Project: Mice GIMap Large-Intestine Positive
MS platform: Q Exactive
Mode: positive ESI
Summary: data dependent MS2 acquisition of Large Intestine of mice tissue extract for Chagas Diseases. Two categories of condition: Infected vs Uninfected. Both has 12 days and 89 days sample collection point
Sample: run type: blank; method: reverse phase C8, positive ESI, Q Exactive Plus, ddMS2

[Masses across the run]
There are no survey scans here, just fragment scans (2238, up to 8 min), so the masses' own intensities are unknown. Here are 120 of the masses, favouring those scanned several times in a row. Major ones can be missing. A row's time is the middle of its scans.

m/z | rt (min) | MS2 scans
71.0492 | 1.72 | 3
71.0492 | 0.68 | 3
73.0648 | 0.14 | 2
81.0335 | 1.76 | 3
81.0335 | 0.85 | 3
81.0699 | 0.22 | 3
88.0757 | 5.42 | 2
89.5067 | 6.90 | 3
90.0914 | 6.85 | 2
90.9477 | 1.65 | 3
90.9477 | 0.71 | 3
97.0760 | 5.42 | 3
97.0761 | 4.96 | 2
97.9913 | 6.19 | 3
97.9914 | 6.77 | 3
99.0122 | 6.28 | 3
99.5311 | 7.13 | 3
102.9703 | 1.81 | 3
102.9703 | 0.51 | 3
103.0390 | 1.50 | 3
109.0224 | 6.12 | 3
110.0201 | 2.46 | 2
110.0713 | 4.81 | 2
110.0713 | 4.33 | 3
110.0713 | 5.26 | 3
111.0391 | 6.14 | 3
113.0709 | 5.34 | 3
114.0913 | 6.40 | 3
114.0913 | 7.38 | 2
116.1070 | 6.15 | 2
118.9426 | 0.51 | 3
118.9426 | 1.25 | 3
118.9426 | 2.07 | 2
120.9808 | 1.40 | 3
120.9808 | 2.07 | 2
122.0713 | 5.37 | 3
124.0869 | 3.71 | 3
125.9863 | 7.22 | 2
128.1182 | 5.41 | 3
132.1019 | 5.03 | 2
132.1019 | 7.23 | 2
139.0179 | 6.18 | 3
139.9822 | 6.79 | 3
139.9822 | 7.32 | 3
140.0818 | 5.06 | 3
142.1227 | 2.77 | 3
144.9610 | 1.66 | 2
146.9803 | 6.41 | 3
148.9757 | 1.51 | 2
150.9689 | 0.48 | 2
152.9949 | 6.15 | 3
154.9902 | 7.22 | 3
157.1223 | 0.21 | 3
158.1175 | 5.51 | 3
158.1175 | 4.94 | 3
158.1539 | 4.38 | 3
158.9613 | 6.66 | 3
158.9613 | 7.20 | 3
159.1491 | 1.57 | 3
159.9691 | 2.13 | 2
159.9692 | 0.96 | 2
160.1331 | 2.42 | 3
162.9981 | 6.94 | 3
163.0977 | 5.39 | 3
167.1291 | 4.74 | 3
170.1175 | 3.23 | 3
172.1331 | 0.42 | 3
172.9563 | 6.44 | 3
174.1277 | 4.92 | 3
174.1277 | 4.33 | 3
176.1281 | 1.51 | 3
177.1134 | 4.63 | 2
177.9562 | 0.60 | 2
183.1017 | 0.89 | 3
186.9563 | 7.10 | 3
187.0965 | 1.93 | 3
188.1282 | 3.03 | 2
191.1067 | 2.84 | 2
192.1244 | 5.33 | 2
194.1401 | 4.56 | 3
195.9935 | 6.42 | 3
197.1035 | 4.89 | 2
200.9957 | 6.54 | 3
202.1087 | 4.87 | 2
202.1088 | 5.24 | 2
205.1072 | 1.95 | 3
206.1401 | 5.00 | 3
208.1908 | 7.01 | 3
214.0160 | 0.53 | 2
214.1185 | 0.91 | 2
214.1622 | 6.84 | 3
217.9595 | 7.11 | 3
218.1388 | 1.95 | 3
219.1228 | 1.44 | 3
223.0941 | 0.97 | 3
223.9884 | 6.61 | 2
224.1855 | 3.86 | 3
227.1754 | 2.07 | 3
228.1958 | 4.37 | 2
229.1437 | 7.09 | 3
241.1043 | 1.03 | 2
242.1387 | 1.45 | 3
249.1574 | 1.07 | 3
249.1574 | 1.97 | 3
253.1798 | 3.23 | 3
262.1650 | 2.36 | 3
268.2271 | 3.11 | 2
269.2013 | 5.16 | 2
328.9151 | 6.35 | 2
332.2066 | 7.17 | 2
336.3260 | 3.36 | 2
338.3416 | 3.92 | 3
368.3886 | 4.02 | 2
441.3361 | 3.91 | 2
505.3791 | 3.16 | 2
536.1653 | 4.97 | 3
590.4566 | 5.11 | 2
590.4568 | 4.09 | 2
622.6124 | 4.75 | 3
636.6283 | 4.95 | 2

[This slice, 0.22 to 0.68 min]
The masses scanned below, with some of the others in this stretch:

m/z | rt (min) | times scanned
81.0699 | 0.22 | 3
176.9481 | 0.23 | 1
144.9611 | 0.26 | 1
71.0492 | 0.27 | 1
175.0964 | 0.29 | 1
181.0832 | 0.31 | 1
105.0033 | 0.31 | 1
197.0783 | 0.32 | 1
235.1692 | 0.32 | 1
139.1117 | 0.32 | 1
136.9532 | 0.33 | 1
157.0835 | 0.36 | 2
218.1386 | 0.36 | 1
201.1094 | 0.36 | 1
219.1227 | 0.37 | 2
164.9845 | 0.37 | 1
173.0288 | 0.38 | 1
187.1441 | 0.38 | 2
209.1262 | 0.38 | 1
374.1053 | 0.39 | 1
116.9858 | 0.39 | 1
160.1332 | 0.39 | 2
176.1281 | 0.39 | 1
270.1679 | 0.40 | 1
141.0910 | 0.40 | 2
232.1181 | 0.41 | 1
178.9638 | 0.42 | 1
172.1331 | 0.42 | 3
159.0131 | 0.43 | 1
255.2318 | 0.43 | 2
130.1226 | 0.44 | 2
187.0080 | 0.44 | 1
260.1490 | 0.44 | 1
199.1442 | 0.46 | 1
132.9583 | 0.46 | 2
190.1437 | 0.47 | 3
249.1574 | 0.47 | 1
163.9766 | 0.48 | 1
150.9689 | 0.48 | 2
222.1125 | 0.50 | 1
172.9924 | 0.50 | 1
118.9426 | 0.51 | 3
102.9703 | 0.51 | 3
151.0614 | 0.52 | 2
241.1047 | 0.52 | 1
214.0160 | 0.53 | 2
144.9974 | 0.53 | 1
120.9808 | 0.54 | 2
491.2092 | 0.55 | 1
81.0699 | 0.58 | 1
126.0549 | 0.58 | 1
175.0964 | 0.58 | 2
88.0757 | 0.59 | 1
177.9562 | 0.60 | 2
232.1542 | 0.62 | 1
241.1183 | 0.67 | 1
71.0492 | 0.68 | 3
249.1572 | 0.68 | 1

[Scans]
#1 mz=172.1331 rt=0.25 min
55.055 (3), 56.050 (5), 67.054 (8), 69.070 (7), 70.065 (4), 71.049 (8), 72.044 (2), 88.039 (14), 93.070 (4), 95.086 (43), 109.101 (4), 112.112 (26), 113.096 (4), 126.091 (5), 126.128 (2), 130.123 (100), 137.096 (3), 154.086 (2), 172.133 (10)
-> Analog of Icaridin (CCC(C)OC(=O)N1CCCCC1CCO); mass difference -58.0419, -C3H6O. (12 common, 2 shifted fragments) Formula C9H17NO2, [M+H]+. The scaffold is a hypothesis.
Peak formulas, by exact mass: 55.055: C4H7+ | 56.050: C3H6N+ | 67.054: C5H7+ | 69.070: C5H9+ | 70.065: C4H8N+ | 71.049: C4H7O+ | 93.070: C7H9+ | 95.086: C7H11+ (C2H7NO2 lost) | 112.112: C7H14N+ (C2H4O2 lost) | 113.096: C7H13O+ (C2H5NO lost) | 130.123: C7H16NO+ (C2H2O lost) | 172.133: precursor

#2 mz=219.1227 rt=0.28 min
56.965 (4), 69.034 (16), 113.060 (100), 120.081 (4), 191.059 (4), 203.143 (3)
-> C10H19O5+; most likely C10H18O5 as [M+H]+. No structure assigned. Estimated probability 0.97.
Peak formulas, by exact mass: 69.034: C4H5O+ | 113.060: C6H9O2+

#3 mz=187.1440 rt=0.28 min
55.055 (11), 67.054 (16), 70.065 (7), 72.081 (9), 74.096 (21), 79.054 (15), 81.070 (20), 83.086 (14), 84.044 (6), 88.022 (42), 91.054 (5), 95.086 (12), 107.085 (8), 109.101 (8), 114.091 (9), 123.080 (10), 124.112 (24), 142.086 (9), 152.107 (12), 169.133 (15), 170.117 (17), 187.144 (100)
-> Tentative composition C9H19N2O2+. Estimated probability 0.76.
Peak formulas, by exact mass: 55.055: C4H7+ | 67.054: C5H7+ | 70.065: C4H8N+ | 72.081: C4H10N+ | 74.096: C4H12N+ | 79.054: C6H7+ | 81.070: C6H9+ | 83.086: C6H11+ | 84.044: C4H6NO+ | 91.054: C7H7+ | 95.086: C7H11+ (C2H8N2O2 lost) | 107.085: C8H11+ | 109.101: C8H13+ (CH6N2O2 lost) | 114.091: C6H12NO+ (C3H7NO lost) | 123.080: C8H11O+ | 124.112: C8H14N+ (CH5NO2 lost) | 142.086: C7H12NO2+ (C2H7N lost) | 152.107: C9H14NO+ (H2O + NH3 lost) | 169.133: C9H17N2O+ (H2O lost) | 170.117: C9H16NO2+ (NH3 lost) | 187.144: precursor

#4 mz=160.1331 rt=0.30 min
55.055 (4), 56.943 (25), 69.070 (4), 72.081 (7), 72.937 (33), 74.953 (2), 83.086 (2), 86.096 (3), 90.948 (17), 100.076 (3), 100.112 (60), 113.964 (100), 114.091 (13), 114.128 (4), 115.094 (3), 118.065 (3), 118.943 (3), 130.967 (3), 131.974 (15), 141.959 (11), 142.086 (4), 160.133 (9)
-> Tentative composition C8H18NO2+. Much of the strong signal is not assigned to this ion.

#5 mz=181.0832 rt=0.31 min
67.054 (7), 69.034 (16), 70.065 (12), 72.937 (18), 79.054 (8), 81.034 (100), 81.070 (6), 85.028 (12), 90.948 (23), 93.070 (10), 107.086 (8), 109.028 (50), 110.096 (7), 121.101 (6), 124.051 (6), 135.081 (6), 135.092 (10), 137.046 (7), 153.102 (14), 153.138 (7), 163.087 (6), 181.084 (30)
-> Fragments with one fitting formula: 137.046 C5H5N4O+, 135.092 C8H11N2+, 124.051 C5H6N3O+, 109.028 C6H5O2+, 85.028 C4H5O2+, 81.070 C6H9+, 70.065 C4H8N+, 69.034 C4H5O+, 67.054 C5H7+.

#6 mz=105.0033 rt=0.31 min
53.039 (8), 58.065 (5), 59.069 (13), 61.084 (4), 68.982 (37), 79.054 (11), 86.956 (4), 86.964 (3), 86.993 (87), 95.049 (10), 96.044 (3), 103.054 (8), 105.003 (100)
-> Probably not a sample metabolite as such: magnesium adduct ion, MgCH5O4+. This scan alone may not settle the call. Estimated probability 0.90.

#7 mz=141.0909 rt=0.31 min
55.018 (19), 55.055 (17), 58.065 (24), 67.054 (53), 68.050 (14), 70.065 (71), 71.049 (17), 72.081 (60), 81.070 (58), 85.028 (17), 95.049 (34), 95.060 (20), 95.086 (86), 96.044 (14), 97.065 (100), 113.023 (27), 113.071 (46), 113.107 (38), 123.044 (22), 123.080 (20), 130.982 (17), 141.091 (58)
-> Mass differences fit H2O to 123.080, CH2O2 to 95.086, C2H6O to 95.049, C2H4O2 to 81.070. Fragments with one fitting formula: 123.080 C8H11O+, 113.071 C5H9N2O+, 97.065 C6H9O+, 96.044 C5H6NO+, 95.086 C7H11+, 95.060 C5H7N2+, 95.049 C6H7O+, 85.028 C4H5O2+, 81.070 C6H9+, 72.081 C4H10N+, 71.049 C4H7O+, 70.065 C4H8N+, 68.050 C4H6N+, 67.054 C5H7+, 55.055 C4H7+, 55.018 C3H3O+. Possible markers: 70.065 (proline immonium).

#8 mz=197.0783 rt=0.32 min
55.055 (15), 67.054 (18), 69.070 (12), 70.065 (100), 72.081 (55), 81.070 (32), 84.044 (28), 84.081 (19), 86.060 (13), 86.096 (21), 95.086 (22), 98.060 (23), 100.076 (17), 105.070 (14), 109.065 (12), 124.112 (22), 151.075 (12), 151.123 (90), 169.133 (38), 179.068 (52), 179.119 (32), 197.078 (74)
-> Mass differences fit H2O to 179.068. Fragments with one fitting formula: 95.086 C7H11+, 86.060 C4H8NO+, 81.070 C6H9+, 69.070 C5H9+, 67.054 C5H7+, 55.055 C4H7+.

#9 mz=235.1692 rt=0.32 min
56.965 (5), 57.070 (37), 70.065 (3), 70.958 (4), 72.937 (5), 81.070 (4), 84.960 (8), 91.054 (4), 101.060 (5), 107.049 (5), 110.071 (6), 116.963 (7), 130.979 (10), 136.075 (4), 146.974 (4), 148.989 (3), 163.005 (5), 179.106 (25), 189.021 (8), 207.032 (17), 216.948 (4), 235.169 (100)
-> C15H23O2+; most likely C15H22O2 as [M+H]+. No structure assigned.

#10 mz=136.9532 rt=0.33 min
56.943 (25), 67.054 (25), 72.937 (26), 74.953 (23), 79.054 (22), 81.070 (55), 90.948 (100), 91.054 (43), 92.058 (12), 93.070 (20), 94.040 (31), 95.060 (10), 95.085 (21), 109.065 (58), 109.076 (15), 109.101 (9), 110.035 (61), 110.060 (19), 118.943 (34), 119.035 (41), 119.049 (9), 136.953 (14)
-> Probably not a sample metabolite as such: iron adduct ion, FeCH5O4+. Estimated probability 0.97.

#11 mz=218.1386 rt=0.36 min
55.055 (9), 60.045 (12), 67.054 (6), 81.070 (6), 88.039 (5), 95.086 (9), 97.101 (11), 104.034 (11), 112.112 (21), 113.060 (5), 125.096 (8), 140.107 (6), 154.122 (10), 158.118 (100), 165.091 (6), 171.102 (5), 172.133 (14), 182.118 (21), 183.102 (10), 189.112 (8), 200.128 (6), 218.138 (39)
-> Composition C10H20NO4+; not identified further. Estimated probability 1.00.
Peak formulas, by exact mass: 55.055: C4H7+ | 60.045: C2H6NO+ | 67.054: C5H7+ | 81.070: C6H9+ | 88.039: C3H6NO2+ | 95.086: C7H11+ | 97.101: C7H13+ | 104.034: C3H6NO3+ | 112.112: C7H14N+ | 113.060: C6H9O2+ | 125.096: C8H13O+ (C2H7NO3 lost) | 140.107: C8H14NO+ (C2H6O3 lost) | 154.122: C9H16NO+ (CH2O2 + H2O lost) | 158.118: C8H16NO2+ (C2H4O2 lost) | 165.091: C10H13O2+ (2 H2O + NH3 lost) | 171.102: C9H15O3+ (CH5NO lost) | 172.133: C9H18NO2+ (CH2O2 lost) | 182.118: C10H16NO2+ (2 H2O lost) | 183.102: C10H15O3+ (H2O + NH3 lost) | 189.112: C9H17O4+ (CH3N lost) | 200.128: C10H18NO3+ (H2O lost) | 218.138: precursor

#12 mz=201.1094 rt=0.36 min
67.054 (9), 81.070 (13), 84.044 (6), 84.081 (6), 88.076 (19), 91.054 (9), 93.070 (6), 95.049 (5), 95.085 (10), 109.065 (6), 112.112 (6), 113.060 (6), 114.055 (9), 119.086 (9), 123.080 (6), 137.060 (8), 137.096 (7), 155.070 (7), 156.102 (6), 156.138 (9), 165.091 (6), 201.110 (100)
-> Fragments with one fitting formula: 156.102 C8H14NO2+, 155.070 C8H11O3+, 84.081 C5H10N+. Possible markers: 84.081 (lysine or pipecolate immonium).

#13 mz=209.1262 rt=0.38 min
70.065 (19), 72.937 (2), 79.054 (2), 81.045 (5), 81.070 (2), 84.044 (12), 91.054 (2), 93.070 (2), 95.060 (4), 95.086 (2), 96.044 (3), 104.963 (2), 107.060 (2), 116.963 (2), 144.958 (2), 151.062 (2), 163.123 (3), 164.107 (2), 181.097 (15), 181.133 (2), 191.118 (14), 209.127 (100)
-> Fragments with one fitting formula: 164.107 C10H14NO+, 151.062 C6H7N4O+, 96.044 C5H6NO+, 95.086 C7H11+, 84.044 C4H6NO+, 81.070 C6H9+, 70.065 C4H8N+. Possible markers: 84.044 (glutamate or glutamine fragment), 70.065 (proline immonium).

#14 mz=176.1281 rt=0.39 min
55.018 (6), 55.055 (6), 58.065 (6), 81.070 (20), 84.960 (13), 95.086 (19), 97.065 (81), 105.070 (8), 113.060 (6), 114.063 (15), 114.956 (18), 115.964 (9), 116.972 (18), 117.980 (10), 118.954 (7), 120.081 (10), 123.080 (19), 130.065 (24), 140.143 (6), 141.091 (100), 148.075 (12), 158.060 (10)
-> Composition C8H18NO3+; not identified further. Estimated probability 0.98.
Peak formulas, by exact mass: 55.018: C3H3O+ | 55.055: C4H7+ | 58.065: C3H8N+ | 81.070: C6H9+ | 95.086: C7H11+ | 97.065: C6H9O+ | 105.070: C8H9+ | 113.060: C6H9O2+ | 123.080: C8H11O+ (2 H2O + NH3 lost) | 141.091: C8H13O2+ (H2O + NH3 lost)

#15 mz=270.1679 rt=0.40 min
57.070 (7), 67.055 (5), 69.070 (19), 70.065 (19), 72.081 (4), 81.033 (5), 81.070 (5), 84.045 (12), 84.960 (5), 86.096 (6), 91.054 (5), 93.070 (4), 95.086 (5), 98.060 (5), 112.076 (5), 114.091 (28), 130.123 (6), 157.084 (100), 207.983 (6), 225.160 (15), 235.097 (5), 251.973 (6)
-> Fragments with one fitting formula: 130.123 C7H16NO+, 114.091 C6H12NO+, 86.096 C5H12N+, 70.065 C4H8N+, 69.070 C5H9+, 67.055 C5H7+, 57.070 C4H9+. Possible markers: 70.065 (proline immonium).

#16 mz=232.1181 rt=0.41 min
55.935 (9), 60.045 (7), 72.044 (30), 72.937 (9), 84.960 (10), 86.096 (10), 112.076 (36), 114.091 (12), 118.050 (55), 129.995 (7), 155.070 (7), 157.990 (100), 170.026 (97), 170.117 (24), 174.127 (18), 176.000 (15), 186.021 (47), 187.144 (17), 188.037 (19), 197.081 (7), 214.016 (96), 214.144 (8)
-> Tentative composition C10H18NO5+. This ion alone may not settle the call. Much of the strong signal is not assigned to this ion.

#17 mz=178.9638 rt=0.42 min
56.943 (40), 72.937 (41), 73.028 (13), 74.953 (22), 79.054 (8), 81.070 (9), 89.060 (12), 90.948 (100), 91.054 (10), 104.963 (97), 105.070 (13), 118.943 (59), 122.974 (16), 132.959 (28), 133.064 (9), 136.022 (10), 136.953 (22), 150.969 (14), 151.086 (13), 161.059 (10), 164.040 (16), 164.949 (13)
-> Reads as inorganic or metal-containing ion. Estimated probability 0.80.

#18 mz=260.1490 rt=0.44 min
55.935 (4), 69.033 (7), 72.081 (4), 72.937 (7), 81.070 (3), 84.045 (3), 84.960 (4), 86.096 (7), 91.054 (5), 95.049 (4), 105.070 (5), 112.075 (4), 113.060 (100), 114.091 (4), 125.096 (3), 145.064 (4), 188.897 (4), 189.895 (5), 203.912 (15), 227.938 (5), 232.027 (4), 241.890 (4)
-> Tentative composition C12H22NO5+. Estimated probability 0.61.
Peak formulas, by exact mass: 69.033: C4H5O+ | 86.096: C5H12N+ | 91.054: C7H7+ | 105.070: C8H9+ | 112.075: C6H10NO+ | 113.060: C6H9O2+

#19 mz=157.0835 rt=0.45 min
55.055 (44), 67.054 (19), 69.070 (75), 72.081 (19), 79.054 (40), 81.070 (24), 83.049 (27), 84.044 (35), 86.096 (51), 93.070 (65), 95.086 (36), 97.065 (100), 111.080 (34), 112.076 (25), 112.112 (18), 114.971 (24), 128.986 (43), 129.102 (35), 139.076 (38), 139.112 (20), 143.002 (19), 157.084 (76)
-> Fragments with one fitting formula: 112.076 C6H10NO+, 84.044 C4H6NO+, 83.049 C5H7O+. Possible markers: 84.044 (glutamate or glutamine fragment).

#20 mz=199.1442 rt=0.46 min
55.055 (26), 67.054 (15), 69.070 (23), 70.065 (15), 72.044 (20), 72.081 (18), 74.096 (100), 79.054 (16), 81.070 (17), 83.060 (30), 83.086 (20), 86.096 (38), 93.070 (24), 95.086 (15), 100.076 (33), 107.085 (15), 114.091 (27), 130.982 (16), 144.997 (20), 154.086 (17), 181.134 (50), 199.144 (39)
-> Tentative composition C10H19N2O2+. Estimated probability 0.86.
Peak formulas, by exact mass: 55.055: C4H7+ | 67.054: C5H7+ | 69.070: C5H9+ | 70.065: C4H8N+ | 72.044: C3H6NO+ | 72.081: C4H10N+ | 74.096: C4H12N+ | 79.054: C6H7+ | 81.070: C6H9+ | 83.060: C4H7N2+ | 83.086: C6H11+ | 86.096: C5H12N+ | 93.070: C7H9+ | 95.086: C7H11+ | 100.076: C5H10NO+ (C5H9NO lost) | 107.085: C8H11+ (C2H8N2O2 lost) | 114.091: C6H12NO+ (C4H7NO lost) | 154.086: C8H12NO2+ (C2H7N lost) | 181.134: C10H17N2O+ (H2O lost) | 199.144: precursor

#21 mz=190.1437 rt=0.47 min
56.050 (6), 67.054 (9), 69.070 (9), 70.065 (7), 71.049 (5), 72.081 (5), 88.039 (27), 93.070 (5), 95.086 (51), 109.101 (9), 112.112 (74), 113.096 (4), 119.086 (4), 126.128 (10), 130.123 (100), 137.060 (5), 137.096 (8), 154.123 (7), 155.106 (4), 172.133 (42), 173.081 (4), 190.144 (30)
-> Composition C9H20NO3+; not identified further. Estimated probability 1.00. Class: Carboxylic acids and derivatives.
Peak formulas, by exact mass: 56.050: C3H6N+ | 67.054: C5H7+ | 69.070: C5H9+ | 70.065: C4H8N+ | 71.049: C4H7O+ | 72.081: C4H10N+ | 88.039: C3H6NO2+ | 93.070: C7H9+ | 95.086: C7H11+ | 109.101: C8H13+ | 112.112: C7H14N+ (C2H6O3 lost) | 119.086: C9H11+ | 126.128: C8H16N+ (CH2O2 + H2O lost) | 130.123: C7H16NO+ (C2H4O2 lost) | 137.096: C9H13O+ (2 H2O + NH3 lost) | 154.123: C9H16NO+ (2 H2O lost) | 155.106: C9H15O2+ (H2O + NH3 lost) | 172.133: C9H18NO2+ (H2O lost) | 190.144: precursor

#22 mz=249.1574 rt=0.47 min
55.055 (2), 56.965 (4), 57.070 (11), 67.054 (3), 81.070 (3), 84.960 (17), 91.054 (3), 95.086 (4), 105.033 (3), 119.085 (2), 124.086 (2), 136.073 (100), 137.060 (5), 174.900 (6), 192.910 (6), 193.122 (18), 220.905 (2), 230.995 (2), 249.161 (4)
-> Composition C12H22N2NaO2+; not identified further. Estimated probability 0.95.
Peak formulas, by exact mass: 57.070: C4H9+ | 95.086: C7H11+ | 136.073: C6H11NNaO+ | 137.060: C8H9O2+ | 193.122: C12H17O2+

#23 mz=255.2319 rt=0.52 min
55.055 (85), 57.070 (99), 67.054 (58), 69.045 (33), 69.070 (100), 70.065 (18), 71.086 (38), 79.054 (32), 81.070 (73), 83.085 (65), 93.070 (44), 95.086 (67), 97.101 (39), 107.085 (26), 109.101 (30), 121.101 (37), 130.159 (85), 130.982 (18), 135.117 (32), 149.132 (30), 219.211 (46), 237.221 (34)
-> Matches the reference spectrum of FA 16:1: C16H30O2, ion [M+H]+. The chain is known only by its carbons and double bonds. Belongs to fatty acid.
Peak formulas, by exact mass: 55.055: C4H7+ | 57.070: C4H9+ | 67.054: C5H7+ | 69.070: C5H9+ | 71.086: C5H11+ | 79.054: C6H7+ | 81.070: C6H9+ | 83.085: C6H11+ | 93.070: C7H9+ | 95.086: C7H11+ | 97.101: C7H13+ | 107.085: C8H11+ | 109.101: C8H13+ | 121.101: C9H13+ | 135.117: C10H15+

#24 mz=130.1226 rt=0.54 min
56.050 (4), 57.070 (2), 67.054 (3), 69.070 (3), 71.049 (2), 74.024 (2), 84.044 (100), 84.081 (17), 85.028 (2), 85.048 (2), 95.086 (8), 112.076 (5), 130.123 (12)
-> Tentative composition C7H16NO+. May be an in-source fragment. Much of the strong signal is not assigned to this ion.

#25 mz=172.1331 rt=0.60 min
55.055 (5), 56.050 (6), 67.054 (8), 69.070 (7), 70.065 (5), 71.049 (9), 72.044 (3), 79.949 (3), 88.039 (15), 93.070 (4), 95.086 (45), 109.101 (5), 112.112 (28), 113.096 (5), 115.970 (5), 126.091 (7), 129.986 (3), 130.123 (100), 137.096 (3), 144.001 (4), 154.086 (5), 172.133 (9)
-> Composition C9H18NO2+; not identified further. Estimated probability 0.99.
Peak formulas, by exact mass: 55.055: C4H7+ | 56.050: C3H6N+ | 67.054: C5H7+ | 69.070: C5H9+ | 70.065: C4H8N+ | 71.049: C4H7O+ | 88.039: C3H6NO2+ (C6H12 lost) | 93.070: C7H9+ | 95.086: C7H11+ (C2H7NO2 lost) | 109.101: C8H13+ (CH5NO2 lost) | 112.112: C7H14N+ (C2H4O2 lost) | 113.096: C7H13O+ (C2H5NO lost) | 126.091: C7H12NO+ (C2H6O lost) | 130.123: C7H16NO+ (C2H2O lost) | 172.133: precursor

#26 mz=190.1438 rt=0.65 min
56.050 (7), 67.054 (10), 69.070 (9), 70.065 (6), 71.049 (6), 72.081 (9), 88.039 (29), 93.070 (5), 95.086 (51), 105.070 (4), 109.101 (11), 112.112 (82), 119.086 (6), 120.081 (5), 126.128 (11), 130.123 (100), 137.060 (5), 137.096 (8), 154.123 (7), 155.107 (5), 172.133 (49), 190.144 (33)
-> Composition C9H20NO3+; not identified further. Estimated probability 1.00. Class: Carboxylic acids and derivatives.
Peak formulas, by exact mass: 56.050: C3H6N+ | 67.054: C5H7+ | 69.070: C5H9+ | 70.065: C4H8N+ | 71.049: C4H7O+ | 72.081: C4H10N+ | 88.039: C3H6NO2+ | 93.070: C7H9+ | 95.086: C7H11+ | 105.070: C8H9+ | 109.101: C8H13+ | 112.112: C7H14N+ (C2H6O3 lost) | 119.086: C9H11+ | 120.081: C8H10N+ | 126.128: C8H16N+ (CH2O2 + H2O lost) | 130.123: C7H16NO+ (C2H4O2 lost) | 137.096: C9H13O+ (2 H2O + NH3 lost) | 154.123: C9H16NO+ (2 H2O lost) | 155.107: C9H15O2+ (H2O + NH3 lost) | 172.133: C9H18NO2+ (H2O lost) | 190.144: precursor

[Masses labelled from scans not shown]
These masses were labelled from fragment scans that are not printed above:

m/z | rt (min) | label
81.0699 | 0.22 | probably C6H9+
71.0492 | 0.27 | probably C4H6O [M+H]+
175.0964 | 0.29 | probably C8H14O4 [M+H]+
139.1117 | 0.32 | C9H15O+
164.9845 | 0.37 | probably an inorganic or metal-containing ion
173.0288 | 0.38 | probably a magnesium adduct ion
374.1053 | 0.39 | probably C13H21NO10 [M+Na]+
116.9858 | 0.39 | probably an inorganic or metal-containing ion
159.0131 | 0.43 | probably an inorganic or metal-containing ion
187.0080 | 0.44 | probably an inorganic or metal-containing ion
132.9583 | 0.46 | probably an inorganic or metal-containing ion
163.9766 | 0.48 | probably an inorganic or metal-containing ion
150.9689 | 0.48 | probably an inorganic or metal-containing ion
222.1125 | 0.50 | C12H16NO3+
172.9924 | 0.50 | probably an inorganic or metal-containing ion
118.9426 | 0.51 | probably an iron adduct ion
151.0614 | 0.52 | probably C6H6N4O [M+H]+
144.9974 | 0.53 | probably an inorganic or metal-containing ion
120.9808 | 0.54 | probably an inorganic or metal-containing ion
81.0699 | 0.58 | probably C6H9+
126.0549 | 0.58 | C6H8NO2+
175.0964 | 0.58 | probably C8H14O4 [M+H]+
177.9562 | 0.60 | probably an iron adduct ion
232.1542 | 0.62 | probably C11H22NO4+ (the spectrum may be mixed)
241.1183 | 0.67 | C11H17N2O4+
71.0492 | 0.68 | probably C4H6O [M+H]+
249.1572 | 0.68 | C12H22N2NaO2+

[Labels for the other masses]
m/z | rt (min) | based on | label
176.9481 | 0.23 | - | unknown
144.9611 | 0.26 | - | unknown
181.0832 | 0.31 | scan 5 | unknown
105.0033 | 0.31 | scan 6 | probably a magnesium adduct ion
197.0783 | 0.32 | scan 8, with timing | probably [M+Na]+ of the molecule that gives 175.0964 (C8H14O4)
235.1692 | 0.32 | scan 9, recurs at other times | probably C15H22O2 [M+H]+ (perhaps background, or a peak's tail)
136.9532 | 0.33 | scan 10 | probably an iron adduct ion
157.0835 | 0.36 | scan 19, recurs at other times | unknown (perhaps background, or a peak's tail)
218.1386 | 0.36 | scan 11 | C10H20NO4+
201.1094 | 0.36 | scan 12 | unknown
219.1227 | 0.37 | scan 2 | probably C10H18O5 [M+H]+
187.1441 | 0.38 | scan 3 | tentatively C9H19N2O2+
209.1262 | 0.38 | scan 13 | unknown
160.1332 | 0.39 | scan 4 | tentatively C8H18NO2+ (the spectrum may be mixed)
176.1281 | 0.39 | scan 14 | C8H18NO3+
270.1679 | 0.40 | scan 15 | unknown
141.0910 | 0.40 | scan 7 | unknown
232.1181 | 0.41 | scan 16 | tentatively C10H18NO5+ (the spectrum may be mixed)
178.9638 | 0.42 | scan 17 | probably an inorganic or metal-containing ion
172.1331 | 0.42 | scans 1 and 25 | probably C9H17NO2 [M+H]+
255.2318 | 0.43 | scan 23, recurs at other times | putatively FA 16:1, C16H30O2 [M+H]+ (perhaps background, or a peak's tail)
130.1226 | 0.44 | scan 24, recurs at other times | tentatively C7H16NO+ (the spectrum may be mixed) (perhaps background, or a peak's tail)
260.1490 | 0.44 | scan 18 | tentatively C12H22NO5+
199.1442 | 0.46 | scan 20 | tentatively C10H19N2O2+
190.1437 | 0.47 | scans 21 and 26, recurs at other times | C9H20NO3+ (perhaps background, or a peak's tail)
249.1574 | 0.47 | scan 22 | C12H22N2NaO2+
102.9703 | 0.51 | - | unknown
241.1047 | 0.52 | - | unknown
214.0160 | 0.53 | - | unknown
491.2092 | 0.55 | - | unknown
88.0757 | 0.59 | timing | probably [M+NH4]+ of the molecule that gives 71.0492 (C4H6O)

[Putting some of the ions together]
- At 0.29 min, 2 masses probably come from one molecule, C8H14O4: 175.0964 [M+H]+ and 197.0783 [M+Na]+.
- At 0.68 min, 2 masses probably come from one molecule, C4H6O: 71.0492 [M+H]+ and 88.0757 [M+NH4]+.